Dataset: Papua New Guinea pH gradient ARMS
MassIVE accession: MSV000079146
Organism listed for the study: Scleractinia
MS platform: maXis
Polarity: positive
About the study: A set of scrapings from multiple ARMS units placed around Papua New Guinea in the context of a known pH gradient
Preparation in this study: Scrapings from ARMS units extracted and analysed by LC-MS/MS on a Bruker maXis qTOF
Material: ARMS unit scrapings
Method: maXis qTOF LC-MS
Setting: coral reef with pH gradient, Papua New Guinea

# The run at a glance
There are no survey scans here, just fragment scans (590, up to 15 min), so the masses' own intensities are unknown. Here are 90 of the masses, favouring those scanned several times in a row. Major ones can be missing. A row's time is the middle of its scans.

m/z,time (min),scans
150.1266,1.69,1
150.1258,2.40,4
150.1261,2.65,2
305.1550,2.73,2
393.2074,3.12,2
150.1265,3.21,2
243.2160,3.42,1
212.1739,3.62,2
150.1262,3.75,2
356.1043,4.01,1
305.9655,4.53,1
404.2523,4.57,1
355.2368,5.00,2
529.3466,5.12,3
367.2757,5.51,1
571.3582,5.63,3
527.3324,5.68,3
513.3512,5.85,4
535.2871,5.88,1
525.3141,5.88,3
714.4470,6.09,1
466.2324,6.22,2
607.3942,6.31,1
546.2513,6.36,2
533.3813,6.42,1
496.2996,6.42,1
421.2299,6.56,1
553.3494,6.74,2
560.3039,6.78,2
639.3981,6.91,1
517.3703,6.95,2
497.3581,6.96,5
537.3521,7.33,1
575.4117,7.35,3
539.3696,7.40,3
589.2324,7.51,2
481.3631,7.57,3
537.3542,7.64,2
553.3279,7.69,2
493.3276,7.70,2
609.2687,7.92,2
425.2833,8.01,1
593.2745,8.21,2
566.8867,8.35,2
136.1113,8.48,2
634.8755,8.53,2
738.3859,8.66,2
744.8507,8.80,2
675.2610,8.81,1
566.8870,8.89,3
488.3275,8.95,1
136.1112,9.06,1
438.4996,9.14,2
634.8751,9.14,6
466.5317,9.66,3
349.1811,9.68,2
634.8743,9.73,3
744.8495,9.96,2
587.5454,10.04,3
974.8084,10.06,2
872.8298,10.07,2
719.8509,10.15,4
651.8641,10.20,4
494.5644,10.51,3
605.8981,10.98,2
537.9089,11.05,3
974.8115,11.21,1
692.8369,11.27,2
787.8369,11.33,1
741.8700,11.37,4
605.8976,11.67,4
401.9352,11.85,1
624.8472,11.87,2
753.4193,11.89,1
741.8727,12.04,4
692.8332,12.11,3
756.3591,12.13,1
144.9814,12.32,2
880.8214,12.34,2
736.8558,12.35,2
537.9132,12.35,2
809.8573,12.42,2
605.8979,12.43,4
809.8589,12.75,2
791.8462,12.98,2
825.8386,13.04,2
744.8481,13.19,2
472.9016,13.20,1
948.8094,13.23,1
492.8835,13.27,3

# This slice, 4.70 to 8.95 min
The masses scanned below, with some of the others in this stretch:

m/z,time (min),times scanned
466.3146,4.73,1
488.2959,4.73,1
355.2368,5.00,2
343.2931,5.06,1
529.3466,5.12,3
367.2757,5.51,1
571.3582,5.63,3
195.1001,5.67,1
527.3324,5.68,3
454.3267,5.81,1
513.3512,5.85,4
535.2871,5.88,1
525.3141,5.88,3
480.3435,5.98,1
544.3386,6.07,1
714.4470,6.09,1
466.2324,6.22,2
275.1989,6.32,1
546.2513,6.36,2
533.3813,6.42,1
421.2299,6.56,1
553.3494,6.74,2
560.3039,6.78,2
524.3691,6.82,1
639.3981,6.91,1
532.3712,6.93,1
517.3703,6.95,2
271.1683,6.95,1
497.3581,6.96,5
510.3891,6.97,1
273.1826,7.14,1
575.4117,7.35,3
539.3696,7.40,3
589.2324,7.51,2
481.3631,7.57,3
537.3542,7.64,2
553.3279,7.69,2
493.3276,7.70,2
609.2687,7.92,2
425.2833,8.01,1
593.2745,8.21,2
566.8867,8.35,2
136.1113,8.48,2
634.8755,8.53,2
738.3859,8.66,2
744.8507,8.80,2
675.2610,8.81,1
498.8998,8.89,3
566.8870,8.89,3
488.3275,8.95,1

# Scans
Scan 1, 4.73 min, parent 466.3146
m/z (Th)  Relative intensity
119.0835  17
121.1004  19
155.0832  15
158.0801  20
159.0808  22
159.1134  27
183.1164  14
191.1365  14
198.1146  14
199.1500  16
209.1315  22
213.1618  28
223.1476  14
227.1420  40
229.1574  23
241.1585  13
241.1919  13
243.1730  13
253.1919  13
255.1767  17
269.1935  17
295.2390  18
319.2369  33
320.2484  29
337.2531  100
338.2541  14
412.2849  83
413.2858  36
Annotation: [M+H]+ of C26H43NO6, probably glycocholic acid, CC(CCC(=O)NCC(=O)O)C1CCC2C3C(O)CC4CC(O)CCC4(C)C3CC(O)C12C. Likely class: Steroids and steroid derivatives.
Fragment ions:
  119.0835 C9H11+
  121.1004 C9H13+
  155.0832 C12H11+
  158.0801 C7H12NO3+ from *C(C)CCC(=O)NCC(=O)O
  159.0808 C11H11O+
  183.1164 C14H15+
  209.1315 C16H17+
  213.1618 C16H21+
  223.1476 C17H19+
  227.1420 C16H19O+
  229.1574 C16H21O+
  241.1585 C17H21O+
  241.1919 C18H25+
  243.1730 C17H23O+
  253.1919 C19H25+
  337.2531 C24H33O+
  412.2849 C26H38NO3+ (3 H2O lost)
Possible structures for C26H43NO6 [M+H]+ (probability):
  glycocholic acid, CC(CCC(=O)NCC(=O)O)C1CCC2C3C(O)CC4CC(O)CCC4(C)C3CC(O)C12C 0.84
  not listed 0.16

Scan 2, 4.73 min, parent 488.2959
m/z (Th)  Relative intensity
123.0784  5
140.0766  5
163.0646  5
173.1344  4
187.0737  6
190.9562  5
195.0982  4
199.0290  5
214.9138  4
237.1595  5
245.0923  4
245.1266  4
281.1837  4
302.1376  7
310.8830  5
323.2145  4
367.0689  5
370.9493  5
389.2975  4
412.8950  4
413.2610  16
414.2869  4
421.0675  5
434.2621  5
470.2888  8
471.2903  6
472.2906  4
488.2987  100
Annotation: Elutes with scan 1, and together they fit one molecule, C26H43NO6, as [M+H]+ there and [M+Na]+ here. [M+Na]+ of C26H43NO6; a weak lead is glycocholic acid, CC(CCC(=O)NCC(=O)O)C1CCC2C3C(O)CC4CC(O)CCC4(C)C3CC(O)C12C or something close to it. A better scan would help confirm this.
Fragment ions:
  195.0982 C9H16NaO3+
  302.1376 C15H21NNaO4+ (C11H22O2 lost)
  323.2145 C17H32NaO4+ (C9H11NO2 lost)
  389.2975 C23H42NaO3+ (C3HNO3 lost)
  413.2610 C24H38NaO4+ (C2H5NO2 lost)
  414.2869 C22H40NO6+ (C4H3Na lost)
  470.2888 C26H41NNaO5+ (H2O lost)
  488.2987 C26H43NNaO6+ precursor
Possible structures for C26H43NO6 [M+Na]+ (probability):
  glycocholic acid, CC(CCC(=O)NCC(=O)O)C1CCC2C3C(O)CC4CC(O)CCC4(C)C3CC(O)C12C 0.07
  CC(CCC(=O)O)C1CCC2C3C(O)CC4CC(OC(=O)CN)CCC4(C)C3CC(O)C12C 0.05
  CC(CCC(=O)NCC(=O)O)C1CCC2C3CC(O)C4CC(O)CCC4(C)C3CC(O)C12C 0.04
  glycohyocholic acid, CC(CCC(=O)NCC(=O)O)C1CCC2C3C(O)C(O)C4CC(O)CCC4(C)C3CCC12C 0.03
  not listed 0.81

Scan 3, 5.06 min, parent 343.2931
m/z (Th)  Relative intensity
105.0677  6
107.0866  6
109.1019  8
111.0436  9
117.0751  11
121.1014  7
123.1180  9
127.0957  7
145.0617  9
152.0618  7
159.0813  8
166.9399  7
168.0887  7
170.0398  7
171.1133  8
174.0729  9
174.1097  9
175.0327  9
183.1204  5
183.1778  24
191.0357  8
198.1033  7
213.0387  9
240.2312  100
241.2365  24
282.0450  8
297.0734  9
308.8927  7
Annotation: Ion formula probably C19H39N2O3+. Likely class: Carboxylic acids and derivatives.
Fragment ions:
  105.0677 C8H9+
  107.0866 C8H11+
  109.1019 C8H13+
  111.0436 C6H7O2+
  121.1014 C9H13+
  123.1180 C9H15+
  145.0617 C5H9N2O3+ (C14H30 lost)
  159.0813 C11H11O+
  171.1133 C8H15N2O2+ (C11H24O lost)
  240.2312 C15H30NO+ (C4H9NO2 lost)

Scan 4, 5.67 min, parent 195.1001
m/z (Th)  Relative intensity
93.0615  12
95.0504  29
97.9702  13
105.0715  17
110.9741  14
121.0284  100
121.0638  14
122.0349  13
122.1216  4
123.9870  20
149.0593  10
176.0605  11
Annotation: Ion formula probably C11H15O3+.
Fragment ions:
  95.0504 C6H7O+ (C5H8O2 lost)
  105.0715 C8H9+ (C3H6O3 lost)
  121.0284 C7H5O2+ (C4H10O lost)
  121.0638 C8H9O+ (C3H6O2 lost)
  149.0593 C9H9O2+ (C2H6O lost)
Possible structures for C11H14O3 [M+H]+ (probability):
  Butyl paraben, CCCCOC(=O)c1ccc(O)cc1 0.15
  not listed 0.85

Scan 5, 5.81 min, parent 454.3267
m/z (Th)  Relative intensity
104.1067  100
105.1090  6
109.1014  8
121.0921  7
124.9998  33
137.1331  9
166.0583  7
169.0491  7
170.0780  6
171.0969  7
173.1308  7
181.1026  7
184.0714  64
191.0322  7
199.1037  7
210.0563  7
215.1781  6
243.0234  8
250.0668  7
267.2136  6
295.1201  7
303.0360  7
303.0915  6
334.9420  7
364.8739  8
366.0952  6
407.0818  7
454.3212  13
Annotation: Ion formula probably C22H49NO6P+. Likely class: Glycerophospholipids.
Fragment ions:
  104.1067 C5H14NO+
  109.1014 C8H13+
  124.9998 C2H6O4P+
  137.1331 C10H17+
  173.1308 C13H17+
  181.1026 C14H13+
  184.0714 C5H15NO4P+
  215.1781 C16H23+

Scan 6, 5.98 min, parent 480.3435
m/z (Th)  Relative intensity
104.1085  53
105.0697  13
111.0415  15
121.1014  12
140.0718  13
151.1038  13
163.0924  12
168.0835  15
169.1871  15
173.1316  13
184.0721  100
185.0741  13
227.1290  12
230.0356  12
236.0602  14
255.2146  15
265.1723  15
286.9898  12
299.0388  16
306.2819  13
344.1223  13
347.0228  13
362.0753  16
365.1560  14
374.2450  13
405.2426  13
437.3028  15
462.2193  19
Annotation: Ion formula probably C24H51NO6P+.

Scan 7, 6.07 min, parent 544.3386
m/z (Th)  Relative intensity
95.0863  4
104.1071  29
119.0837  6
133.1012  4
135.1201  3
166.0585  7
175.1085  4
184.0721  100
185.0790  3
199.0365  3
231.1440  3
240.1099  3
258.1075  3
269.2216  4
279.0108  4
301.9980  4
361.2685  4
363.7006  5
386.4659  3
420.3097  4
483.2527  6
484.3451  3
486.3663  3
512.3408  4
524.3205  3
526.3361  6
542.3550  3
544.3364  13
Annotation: Likely formula C28H50NO7P ([M+H]+, ion C28H51NO7P+). Likely class: Glycerophospholipids.
Fragment ions:
  104.1071 C5H14NO+
  119.0837 C9H11+
  184.0721 C5H15NO4P+
  544.3364 C28H51NO7P+ precursor

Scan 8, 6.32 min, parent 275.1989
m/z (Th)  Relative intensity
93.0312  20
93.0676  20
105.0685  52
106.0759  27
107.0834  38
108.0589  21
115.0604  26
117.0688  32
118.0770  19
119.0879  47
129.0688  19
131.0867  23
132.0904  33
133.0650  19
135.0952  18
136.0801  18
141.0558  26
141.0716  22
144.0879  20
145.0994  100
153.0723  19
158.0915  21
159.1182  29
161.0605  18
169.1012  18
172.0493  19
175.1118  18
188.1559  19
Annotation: Ion formula probably C18H27O2+. Much of the strong signal is not assigned to this ion.

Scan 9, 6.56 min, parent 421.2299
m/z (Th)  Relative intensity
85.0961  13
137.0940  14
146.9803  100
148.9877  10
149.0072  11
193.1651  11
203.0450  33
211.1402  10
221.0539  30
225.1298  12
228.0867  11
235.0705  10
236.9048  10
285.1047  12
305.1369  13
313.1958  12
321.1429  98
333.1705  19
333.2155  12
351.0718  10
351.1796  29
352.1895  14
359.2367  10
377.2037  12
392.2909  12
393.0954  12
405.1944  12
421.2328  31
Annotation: [M+Na]+ of C18H39O7P; best candidate, uncertain: Tri(butoxyethyl)phosphate, CCCCOCCOP(=O)(OCCOCCCC)OCCOCCCC. Likely class: Organic phosphoric acids and derivatives.
Fragment ions:
  146.9803 C2H5NaO4P+
  221.0539 C6H15NaO5P+
  235.0705 C7H17NaO5P+ (C11H22O2 lost)
  321.1429 C12H27NaO6P+ (C6H12O lost)
  421.2328 C18H39NaO7P+ precursor
Possible structures for C18H39O7P [M+Na]+ (probability):
  Tri(butoxyethyl)phosphate, CCCCOCCOP(=O)(OCCOCCCC)OCCOCCCC 0.68
  not listed 0.32

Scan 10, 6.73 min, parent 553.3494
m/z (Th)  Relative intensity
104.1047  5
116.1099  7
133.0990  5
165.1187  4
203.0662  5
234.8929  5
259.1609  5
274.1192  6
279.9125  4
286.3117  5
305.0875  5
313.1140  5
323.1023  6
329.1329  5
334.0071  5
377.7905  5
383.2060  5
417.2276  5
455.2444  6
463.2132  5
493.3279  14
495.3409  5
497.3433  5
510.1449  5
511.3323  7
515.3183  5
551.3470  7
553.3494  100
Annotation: Ion formula probably C32H50NaO6+.

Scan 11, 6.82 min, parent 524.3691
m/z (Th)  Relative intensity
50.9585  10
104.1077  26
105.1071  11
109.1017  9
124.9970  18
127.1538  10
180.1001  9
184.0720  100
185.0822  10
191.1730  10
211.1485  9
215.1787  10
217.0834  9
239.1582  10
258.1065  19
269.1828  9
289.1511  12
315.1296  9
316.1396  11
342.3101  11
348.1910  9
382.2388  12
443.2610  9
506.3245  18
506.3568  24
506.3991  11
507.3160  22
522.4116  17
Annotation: Ion formula probably C26H55NO7P+. Likely class: Glycerophospholipids.
Fragment ions:
  104.1077 C5H14NO+
  109.1017 C8H13+
  180.1001 C10H14NO2+
  184.0720 C5H15NO4P+
  211.1485 C16H19+
  215.1787 C16H23+
  506.3568 C26H53NO6P+ (H2O lost)

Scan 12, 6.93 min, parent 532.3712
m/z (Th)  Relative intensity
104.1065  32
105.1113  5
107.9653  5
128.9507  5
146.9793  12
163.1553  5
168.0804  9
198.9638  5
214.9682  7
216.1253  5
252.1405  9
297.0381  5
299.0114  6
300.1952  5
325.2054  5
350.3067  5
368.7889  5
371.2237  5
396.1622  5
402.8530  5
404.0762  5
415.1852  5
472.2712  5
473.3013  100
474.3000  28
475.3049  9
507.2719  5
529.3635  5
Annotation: A weak lead: LPC O-18:0, C26H56NO6P, [M+Na]+.
Fragment ions:
  104.1065 C5H14NO+
  300.1952 C12H31NO5P+
  473.3013 C23H47NaO6P+ (C3H9N lost)

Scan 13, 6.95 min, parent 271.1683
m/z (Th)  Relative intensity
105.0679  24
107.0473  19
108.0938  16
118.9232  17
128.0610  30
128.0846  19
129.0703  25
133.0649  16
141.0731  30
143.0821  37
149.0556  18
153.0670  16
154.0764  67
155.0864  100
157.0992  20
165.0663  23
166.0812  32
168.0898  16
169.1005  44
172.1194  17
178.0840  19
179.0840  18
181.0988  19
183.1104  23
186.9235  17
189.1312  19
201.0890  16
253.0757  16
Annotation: Likely formula C18H22O2 ([M+H]+, ion C18H23O2+). Much of the strong signal is not assigned to this ion.

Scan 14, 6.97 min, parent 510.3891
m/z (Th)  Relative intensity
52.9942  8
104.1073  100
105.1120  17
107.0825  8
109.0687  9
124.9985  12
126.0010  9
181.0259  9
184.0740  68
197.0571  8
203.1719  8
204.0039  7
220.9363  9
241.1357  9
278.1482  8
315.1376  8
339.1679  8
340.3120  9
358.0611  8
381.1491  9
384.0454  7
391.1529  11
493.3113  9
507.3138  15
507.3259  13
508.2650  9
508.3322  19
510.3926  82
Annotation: Comes out with scan 12, and the two masses fit one molecule, C26H56NO6P, as [M+Na]+ there and [M+H]+ here. That would make the ion C26H57NO6P+.

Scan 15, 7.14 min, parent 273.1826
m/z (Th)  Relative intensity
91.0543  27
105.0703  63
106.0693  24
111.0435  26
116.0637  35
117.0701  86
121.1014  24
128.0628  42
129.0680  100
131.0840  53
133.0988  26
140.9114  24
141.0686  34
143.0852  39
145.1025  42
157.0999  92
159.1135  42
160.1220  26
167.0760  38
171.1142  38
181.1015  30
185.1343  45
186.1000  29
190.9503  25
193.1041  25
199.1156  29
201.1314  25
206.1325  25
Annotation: Ion formula probably C18H25O2+.
Fragment ions:
  91.0543 C7H7+ (C11H18O2 lost)
  105.0703 C8H9+ (C10H16O2 lost)
  111.0435 C6H7O2+ (C12H18 lost)
  117.0701 C9H9+ (C9H16O2 lost)
  121.1014 C9H13+ (C9H12O2 lost)
  129.0680 C10H9+ (C8H16O2 lost)
  131.0840 C10H11+ (C8H14O2 lost)
  141.0686 C11H9+ (C7H16O2 lost)
  143.0852 C11H11+ (C7H14O2 lost)
  145.1025 C11H13+ (C7H12O2 lost)
  157.0999 C12H13+ (C6H12O2 lost)

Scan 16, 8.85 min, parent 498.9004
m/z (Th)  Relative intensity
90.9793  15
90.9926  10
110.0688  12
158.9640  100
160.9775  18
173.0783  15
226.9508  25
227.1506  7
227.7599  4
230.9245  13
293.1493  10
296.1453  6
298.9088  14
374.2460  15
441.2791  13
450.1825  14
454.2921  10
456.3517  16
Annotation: Reads as salt cluster ion. A better scan would help confirm this.

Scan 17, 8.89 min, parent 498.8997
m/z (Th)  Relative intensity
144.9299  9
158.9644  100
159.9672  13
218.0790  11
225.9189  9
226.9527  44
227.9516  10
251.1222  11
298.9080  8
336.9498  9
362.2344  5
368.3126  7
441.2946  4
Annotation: Reads as salt cluster ion.

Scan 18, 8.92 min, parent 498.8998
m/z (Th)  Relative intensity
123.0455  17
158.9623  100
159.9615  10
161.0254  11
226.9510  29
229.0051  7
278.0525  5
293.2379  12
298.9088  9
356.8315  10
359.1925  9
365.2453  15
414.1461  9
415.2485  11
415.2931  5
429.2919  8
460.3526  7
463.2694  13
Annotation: Reads as salt cluster ion. A better scan would help confirm this.

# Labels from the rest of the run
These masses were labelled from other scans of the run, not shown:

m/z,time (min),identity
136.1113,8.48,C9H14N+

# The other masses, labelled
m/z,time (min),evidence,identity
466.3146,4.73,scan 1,"likely glycocholic acid, C26H43NO6 [M+H]+"
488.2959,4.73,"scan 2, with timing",probably [M+Na]+ of the molecule that gives 466.3146 (likely glycocholic acid)
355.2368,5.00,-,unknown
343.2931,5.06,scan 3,tentatively C19H39N2O3+
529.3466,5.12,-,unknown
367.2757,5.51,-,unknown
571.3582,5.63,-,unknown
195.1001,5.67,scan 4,tentatively C11H15O3+
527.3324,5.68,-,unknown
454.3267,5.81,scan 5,tentatively C22H49NO6P+
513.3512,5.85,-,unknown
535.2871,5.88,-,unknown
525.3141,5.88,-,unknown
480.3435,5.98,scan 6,tentatively C24H51NO6P+
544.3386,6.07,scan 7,probably C28H50NO7P [M+H]+
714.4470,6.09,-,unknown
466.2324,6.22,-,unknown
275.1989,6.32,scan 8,tentatively C18H27O2+ (the spectrum may be mixed)
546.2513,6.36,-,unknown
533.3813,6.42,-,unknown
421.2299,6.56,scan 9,"tentatively Tri(butoxyethyl)phosphate, C18H39O7P [M+Na]+, usually a lab contaminant"
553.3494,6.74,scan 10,tentatively C32H50NaO6+
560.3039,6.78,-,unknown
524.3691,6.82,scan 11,tentatively C26H55NO7P+
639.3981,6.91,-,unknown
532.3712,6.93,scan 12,"tentatively LPC O-18:0, C26H56NO6P [M+Na]+"
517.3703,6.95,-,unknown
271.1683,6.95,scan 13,probably C18H22O2 [M+H]+ (the spectrum may be mixed)
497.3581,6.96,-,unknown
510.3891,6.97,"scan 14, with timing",probably [M+H]+ of the molecule that gives 532.3712 (tentatively LPC O-18:0)
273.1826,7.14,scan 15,tentatively C18H25O2+
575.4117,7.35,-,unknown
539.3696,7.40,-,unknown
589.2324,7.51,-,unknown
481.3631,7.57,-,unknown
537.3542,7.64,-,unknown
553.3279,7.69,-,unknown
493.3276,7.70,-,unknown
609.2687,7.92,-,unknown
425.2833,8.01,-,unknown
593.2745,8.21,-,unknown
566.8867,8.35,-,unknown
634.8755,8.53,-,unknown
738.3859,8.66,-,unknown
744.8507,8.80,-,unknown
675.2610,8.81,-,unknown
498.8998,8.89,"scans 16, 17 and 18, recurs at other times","probably a salt cluster ion (perhaps background, or a peak's tail)"
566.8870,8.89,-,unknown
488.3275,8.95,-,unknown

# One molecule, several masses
- At 4.73 min, 2 masses probably come from one molecule, likely glycocholic acid (C26H43NO6): 466.3146 [M+H]+ and 488.2959 [M+Na]+.
- At 6.93 min, 2 masses probably come from one molecule, tentatively LPC O-18:0 (C26H56NO6P): 532.3712 [M+Na]+ and 510.3891 [M+H]+.